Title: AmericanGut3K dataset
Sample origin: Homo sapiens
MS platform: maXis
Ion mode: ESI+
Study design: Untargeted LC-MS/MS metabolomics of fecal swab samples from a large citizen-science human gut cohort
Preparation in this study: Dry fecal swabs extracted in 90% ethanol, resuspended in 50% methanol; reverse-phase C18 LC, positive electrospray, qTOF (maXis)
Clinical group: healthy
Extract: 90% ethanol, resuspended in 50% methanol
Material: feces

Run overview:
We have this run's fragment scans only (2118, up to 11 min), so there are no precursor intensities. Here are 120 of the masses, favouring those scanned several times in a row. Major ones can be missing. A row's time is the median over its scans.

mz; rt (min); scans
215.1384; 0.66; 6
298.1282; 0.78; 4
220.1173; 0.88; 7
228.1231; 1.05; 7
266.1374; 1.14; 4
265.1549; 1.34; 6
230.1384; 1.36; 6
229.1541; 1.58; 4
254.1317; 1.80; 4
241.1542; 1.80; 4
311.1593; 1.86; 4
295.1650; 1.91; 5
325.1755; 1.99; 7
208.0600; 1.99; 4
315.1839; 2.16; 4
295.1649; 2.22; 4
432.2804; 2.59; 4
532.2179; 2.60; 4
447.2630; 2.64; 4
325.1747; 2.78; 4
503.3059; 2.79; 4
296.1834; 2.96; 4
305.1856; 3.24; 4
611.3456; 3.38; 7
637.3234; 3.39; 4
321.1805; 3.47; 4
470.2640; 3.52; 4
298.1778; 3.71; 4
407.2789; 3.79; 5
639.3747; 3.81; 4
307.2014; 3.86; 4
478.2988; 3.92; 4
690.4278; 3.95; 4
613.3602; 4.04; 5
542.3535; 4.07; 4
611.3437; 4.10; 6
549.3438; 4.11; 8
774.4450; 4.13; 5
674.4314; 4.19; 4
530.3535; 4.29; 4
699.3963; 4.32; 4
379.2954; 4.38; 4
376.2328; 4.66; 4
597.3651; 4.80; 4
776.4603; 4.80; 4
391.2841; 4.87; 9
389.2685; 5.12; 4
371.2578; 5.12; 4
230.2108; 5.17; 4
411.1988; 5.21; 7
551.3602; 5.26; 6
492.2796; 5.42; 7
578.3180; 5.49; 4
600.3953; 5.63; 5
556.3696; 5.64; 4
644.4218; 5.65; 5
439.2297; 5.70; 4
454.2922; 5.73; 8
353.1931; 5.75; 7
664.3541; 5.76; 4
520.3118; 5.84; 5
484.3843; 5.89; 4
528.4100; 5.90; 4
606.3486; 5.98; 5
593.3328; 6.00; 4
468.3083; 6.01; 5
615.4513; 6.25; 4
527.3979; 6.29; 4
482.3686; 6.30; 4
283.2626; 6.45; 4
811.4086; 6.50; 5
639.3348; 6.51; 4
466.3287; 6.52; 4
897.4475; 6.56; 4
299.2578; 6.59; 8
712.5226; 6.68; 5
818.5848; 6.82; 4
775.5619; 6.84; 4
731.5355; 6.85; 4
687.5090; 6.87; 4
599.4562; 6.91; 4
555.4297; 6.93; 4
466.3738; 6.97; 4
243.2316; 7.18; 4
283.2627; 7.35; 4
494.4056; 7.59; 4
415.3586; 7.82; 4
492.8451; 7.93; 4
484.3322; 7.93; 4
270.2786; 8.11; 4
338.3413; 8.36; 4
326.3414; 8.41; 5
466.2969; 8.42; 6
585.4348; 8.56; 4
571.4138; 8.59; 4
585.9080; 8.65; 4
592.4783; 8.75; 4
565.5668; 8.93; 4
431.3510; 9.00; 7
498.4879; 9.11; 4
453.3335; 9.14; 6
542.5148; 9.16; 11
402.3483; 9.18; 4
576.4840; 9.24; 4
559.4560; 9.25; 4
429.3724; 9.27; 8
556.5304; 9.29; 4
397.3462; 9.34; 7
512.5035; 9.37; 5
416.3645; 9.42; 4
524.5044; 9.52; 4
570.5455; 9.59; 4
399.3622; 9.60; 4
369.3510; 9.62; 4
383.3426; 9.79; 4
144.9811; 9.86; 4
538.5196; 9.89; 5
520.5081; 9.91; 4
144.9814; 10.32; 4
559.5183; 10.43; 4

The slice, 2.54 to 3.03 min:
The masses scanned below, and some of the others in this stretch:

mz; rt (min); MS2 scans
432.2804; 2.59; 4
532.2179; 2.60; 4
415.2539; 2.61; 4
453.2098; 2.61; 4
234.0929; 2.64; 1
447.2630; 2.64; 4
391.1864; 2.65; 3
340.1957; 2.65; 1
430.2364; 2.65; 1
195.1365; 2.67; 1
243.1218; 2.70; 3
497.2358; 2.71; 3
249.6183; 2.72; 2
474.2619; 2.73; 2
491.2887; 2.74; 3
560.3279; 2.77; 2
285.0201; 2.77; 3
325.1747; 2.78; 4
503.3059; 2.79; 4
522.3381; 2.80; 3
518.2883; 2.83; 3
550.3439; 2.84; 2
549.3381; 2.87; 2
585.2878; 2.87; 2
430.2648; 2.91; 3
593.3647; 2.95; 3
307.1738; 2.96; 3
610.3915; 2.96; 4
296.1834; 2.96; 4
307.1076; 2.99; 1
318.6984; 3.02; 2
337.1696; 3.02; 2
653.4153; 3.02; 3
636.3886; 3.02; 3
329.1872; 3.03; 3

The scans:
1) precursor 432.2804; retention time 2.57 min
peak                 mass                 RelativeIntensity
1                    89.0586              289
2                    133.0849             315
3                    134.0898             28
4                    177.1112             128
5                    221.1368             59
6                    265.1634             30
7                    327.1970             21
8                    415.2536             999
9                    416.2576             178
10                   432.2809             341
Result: [M+NH4]+ of C18H38O10, probably Nonaethylene glycol, OCCOCCOCCOCCOCCOCCOCCOCCOCCO. (p = 0.87). Class: Organooxygen compounds.
Annotated peaks: 89.0586 C4H9O2+ | 133.0849 C6H13O3+ | 177.1112 C8H17O4+ | 221.1368 C10H21O5+ | 415.2536 C18H39O10+ loss of NH3 | 432.2809 precursor
Ranked candidates for C18H38O10 [M+NH4]+: Nonaethylene glycol, OCCOCCOCCOCCOCCOCCOCCOCCOCCO, p=0.87 | something else, p=0.13

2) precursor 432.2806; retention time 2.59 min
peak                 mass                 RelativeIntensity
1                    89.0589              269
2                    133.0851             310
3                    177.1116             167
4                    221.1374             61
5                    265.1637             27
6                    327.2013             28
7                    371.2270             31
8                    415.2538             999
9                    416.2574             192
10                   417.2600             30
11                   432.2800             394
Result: [M+NH4]+ of C18H38O10, probably Nonaethylene glycol, OCCOCCOCCOCCOCCOCCOCCOCCOCCO. (p = 0.87). Class: Organooxygen compounds.
Annotated peaks: 89.0589 C4H9O2+ | 133.0851 C6H13O3+ | 177.1116 C8H17O4+ | 221.1374 C10H21O5+ | 415.2538 C18H39O10+ loss of NH3 | 432.2800 precursor
Ranked candidates for C18H38O10 [M+NH4]+: Nonaethylene glycol, OCCOCCOCCOCCOCCOCCOCCOCCOCCO, p=0.87 | something else, p=0.13

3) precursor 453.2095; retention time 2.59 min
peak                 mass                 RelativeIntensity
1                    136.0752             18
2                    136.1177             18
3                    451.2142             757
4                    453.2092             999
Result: Elutes with scan 1, and together they fit one molecule, C18H38O10, as [M+NH4]+ there and [M+K]+ here. So this ion is probably C18H38KO10+.

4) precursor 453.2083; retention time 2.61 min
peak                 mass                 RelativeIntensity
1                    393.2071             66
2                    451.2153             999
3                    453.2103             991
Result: Comes out with scan 1, and together they fit one molecule, C18H38O10, as [M+NH4]+ there and [M+K]+ here. That would make the ion C18H38KO10+.

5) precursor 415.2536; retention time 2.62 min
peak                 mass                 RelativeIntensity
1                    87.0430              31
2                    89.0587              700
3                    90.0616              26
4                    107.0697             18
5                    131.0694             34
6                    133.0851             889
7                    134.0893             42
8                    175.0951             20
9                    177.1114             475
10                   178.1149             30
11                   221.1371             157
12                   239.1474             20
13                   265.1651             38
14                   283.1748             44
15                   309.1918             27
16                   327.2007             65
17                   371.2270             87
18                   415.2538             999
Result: Comes out with scan 1, and the two masses fit one molecule, C18H38O10, as [M+NH4]+ there and [M+H]+ here. Level 2: Nonaethylene glycol | C18H38O10 | [M+H]+ | C(COCCOCCOCCOCCO)OCCOCCOCCOCCO. (Organooxygen compounds).
Annotated peaks: 87.0430 C4H7O2+ | 89.0587 C4H9O2+ | 107.0697 C4H11O3+ | 131.0694 C6H11O3+ | 133.0851 C6H13O3+ | 175.0951 C8H15O4+ | 177.1114 C8H17O4+ | 221.1371 C10H21O5+ loss of C8H18O5 | 239.1474 C10H23O6+ loss of C8H16O4 | 283.1748 C12H27O7+ loss of C6H12O3 | 327.2007 C14H31O8+ loss of C4H8O2 | 371.2270 C16H35O9+ loss of C2H4O | 415.2538 precursor

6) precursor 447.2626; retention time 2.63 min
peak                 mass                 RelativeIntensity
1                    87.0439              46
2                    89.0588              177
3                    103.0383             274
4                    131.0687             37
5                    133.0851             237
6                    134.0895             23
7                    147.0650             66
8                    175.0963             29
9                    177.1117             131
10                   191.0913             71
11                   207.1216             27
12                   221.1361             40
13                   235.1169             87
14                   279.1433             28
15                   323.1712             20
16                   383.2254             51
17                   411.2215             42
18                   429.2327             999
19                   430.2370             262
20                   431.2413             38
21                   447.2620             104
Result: Low-mass fragments fit 103.0383 C4H7O3+, 89.0588 C4H9O2+. Possible markers: 89.0588 (polyethylene glycol unit).

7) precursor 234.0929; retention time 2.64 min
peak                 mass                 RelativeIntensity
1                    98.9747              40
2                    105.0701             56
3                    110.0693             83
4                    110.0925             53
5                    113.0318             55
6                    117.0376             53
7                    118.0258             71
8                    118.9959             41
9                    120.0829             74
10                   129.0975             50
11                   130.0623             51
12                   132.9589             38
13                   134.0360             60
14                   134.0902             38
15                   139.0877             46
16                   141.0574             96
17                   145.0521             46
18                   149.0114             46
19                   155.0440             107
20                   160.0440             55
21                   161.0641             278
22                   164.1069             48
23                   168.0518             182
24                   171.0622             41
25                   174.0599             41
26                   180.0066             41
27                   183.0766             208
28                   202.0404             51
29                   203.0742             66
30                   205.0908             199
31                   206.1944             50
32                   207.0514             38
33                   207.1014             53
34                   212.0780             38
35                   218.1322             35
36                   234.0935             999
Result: Not annotated.

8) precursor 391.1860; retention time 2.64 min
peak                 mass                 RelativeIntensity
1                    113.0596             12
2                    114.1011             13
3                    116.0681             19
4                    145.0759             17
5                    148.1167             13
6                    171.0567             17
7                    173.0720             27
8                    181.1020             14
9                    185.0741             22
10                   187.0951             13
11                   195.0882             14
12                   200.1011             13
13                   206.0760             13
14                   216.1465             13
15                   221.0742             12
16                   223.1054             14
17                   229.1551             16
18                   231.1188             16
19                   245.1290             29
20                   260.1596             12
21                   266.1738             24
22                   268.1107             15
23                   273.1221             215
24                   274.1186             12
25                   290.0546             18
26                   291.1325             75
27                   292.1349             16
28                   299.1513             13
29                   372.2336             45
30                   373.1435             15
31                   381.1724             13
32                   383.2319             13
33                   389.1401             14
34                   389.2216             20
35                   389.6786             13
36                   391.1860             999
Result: Low-mass fragments fit 114.1011 C5H12N3+, 113.0596 C6H9O2+.

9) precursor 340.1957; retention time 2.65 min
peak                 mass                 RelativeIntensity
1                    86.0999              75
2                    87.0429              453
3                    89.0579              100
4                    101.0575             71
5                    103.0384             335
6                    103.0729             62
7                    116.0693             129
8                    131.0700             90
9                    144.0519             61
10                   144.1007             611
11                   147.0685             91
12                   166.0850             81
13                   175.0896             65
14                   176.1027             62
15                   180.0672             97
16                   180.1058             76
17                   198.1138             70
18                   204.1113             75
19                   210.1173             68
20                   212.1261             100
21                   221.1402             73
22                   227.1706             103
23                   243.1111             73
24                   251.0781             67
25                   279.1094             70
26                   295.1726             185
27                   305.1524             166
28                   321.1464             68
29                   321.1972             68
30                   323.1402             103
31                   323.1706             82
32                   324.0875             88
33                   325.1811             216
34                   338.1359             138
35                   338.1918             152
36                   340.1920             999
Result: Mass differences fit CH3NO to 295.1726. Ranked ion formulas (unconfirmed): C14H30NO8+ 0.53; C18H30NO3S+ 0.33. Under C14H30NO8+: assigned product ions: 323.1706 C14H27O8+, 295.1726 C13H27O7+, 212.1261 C11H18NO3+, 166.0850 C9H12NO2+, 131.0700 C6H11O3+, 103.0384 C4H7O3+, 87.0429 C4H7O2+.

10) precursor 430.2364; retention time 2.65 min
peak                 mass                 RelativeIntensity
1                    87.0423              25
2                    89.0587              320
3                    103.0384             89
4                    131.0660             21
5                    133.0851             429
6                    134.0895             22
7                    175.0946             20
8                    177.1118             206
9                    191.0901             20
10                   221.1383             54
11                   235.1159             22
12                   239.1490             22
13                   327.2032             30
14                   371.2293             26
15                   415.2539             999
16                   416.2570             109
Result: Low-mass fragments fit 103.0384 C4H7O3+, 89.0587 C4H9O2+. Possible markers: 89.0587 (polyethylene glycol unit).

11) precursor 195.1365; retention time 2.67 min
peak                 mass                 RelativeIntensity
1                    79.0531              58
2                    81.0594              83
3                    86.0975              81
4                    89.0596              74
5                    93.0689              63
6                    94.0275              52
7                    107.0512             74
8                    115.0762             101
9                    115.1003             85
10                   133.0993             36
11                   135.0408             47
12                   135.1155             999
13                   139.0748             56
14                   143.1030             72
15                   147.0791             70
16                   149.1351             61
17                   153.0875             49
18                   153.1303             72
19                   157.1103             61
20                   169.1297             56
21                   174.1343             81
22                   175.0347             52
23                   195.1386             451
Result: Tentative composition C12H19O2+. This ion alone may not settle the call. (p = 0.71).
Annotated peaks: 79.0531 C6H7+ loss of C6H12O2 | 93.0689 C7H9+ loss of C5H10O2 | 135.1155 C10H15+ loss of C2H4O2 | 139.0748 C8H11O2+ loss of C4H8 | 147.0791 C10H11O+ | 195.1386 precursor

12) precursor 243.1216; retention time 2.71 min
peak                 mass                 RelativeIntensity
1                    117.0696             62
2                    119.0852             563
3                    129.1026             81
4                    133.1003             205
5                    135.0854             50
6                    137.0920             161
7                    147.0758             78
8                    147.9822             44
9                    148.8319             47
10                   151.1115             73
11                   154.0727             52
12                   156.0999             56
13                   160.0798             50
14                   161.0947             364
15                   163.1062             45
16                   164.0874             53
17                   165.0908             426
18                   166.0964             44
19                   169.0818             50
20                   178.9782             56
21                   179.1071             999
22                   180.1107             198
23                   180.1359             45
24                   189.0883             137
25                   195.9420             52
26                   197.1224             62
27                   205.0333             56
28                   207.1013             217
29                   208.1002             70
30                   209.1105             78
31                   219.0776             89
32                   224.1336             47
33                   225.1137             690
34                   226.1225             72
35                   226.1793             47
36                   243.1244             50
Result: Tentative composition C12H19O5+. This ion alone may not settle the call.

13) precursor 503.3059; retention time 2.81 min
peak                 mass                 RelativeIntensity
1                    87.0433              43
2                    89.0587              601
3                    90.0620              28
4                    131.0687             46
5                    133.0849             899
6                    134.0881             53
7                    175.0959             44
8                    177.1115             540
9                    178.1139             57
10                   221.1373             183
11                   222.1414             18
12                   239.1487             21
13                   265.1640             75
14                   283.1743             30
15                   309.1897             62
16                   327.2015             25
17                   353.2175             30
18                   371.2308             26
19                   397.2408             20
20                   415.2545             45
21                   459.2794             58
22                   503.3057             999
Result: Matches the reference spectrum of undecaethylene glycol. Formula C22H46O12, ion [M+H]+, structure C(COCCOCCO)OCCOCCOCCOCCOCCOCCOCCOCCO.
Annotated peaks: 87.0433 C4H7O2+ | 89.0587 C4H9O2+ | 131.0687 C6H11O3+ | 133.0849 C6H13O3+ | 175.0959 C8H15O4+ | 177.1115 C8H17O4+ | 221.1373 C10H21O5+ | 239.1487 C10H23O6+ | 265.1640 C12H25O6+ | 283.1743 C12H27O7+ | 327.2015 C14H31O8+ loss of C8H16O4 | 503.3057 precursor

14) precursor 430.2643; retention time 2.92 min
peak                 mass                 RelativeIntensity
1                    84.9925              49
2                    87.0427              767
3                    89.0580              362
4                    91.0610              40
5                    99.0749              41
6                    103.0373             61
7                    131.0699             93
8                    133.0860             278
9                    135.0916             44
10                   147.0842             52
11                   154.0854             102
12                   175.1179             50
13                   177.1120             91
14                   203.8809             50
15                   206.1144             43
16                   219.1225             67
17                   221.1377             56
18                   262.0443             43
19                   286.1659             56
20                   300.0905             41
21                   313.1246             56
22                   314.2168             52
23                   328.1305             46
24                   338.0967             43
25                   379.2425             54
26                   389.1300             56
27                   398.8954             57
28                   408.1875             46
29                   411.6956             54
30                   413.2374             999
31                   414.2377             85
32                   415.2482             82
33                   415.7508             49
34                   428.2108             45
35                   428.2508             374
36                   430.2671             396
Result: Likely formula C18H36O10 ([M+NH4]+, ion C18H40NO10+). (p = 0.95).
Annotated peaks: 84.9925 C3HO3+ | 87.0427 C4H7O2+ | 131.0699 C6H11O3+ | 133.0860 C6H13O3+ | 154.0854 C8H12NO2+ | 177.1120 C8H17O4+ | 219.1225 C10H19O5+ | 221.1377 C10H21O5+ | 413.2374 C18H37O10+ loss of NH3 | 430.2671 precursor
Ranked candidates for C18H36O10 [M+NH4]+: CC(=O)OCCOCCOCCOCCOCCOCCOCCOCCO (in silico), p=0.20 | something else, p=0.80

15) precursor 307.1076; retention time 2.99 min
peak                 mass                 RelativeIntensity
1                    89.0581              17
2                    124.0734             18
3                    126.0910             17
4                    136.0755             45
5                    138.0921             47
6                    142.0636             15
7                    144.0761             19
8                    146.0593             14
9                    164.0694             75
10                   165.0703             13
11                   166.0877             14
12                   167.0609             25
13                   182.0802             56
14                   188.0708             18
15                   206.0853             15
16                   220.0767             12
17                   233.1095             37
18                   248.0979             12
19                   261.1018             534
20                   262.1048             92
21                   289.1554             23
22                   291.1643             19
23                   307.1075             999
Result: Likely formula C18H14N2O3 ([M+H]+, ion C18H15N2O3+). (p = 0.75).
Annotated peaks: 136.0755 C8H10NO+ loss of C10H5NO2 | 164.0694 C9H10NO2+ loss of C9H5NO | 261.1018 C17H13N2O+ loss of CH2O2 | 307.1075 precursor
Ranked candidates for C18H14N2O3 [M+H]+: O=c1c2c(cc3n1Cc1cc4ccccc4nc1-3)CC(O)OC2, p=0.06 | CC(C(=O)O)c1c2ccccc2n2c1[nH]c(=O)c1ccccc12 (in silico), p=0.04 | something else, p=0.90

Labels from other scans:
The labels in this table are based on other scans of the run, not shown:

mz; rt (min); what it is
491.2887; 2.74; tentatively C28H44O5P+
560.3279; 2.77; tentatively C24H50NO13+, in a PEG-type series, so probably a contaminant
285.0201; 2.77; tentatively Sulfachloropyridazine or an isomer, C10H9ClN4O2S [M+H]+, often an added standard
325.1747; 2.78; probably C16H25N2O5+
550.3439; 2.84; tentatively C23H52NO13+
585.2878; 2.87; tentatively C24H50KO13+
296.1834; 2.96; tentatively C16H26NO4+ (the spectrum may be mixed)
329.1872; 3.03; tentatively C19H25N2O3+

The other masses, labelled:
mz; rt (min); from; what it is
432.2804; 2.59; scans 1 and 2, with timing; probably [M+NH4]+ of the molecule that gives 415.2539 (putatively Nonaethylene glycol), usually a lab contaminant
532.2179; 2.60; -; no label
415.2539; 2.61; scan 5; putatively Nonaethylene glycol, C18H38O10 [M+H]+, usually a lab contaminant
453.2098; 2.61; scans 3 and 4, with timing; probably [M+K]+ of the molecule that gives 415.2539 (putatively Nonaethylene glycol), usually a lab contaminant
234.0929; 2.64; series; probably a PEG-type polymer or detergent, in a series with steps of C2H4O
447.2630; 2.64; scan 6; no label
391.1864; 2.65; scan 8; no label
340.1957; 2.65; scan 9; no label
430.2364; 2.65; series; probably a PEG-type polymer or detergent, in a series with steps of C2H4O
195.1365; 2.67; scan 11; tentatively C12H19O2+
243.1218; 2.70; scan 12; tentatively C12H19O5+
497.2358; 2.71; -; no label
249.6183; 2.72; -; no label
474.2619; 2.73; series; probably a PEG-type polymer or detergent, in a series with steps of C2H4O
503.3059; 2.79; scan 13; putatively undecaethylene glycol, C22H46O12 [M+H]+, usually a lab contaminant
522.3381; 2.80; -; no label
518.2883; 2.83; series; probably a PEG-type polymer or detergent, in a series with steps of C2H4O
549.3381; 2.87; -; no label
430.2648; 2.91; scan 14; probably C18H36O10 [M+NH4]+
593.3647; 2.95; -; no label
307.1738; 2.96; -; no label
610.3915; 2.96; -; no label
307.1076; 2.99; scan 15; probably C18H14N2O3 [M+H]+
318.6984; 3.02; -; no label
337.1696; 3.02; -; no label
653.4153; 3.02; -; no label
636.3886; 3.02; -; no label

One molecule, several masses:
- At 2.61 min, 3 masses probably come from one molecule, putatively Nonaethylene glycol (C18H38O10), usually a lab contaminant: 415.2539 [M+H]+, 432.2804 [M+NH4]+ and 453.2098 [M+K]+.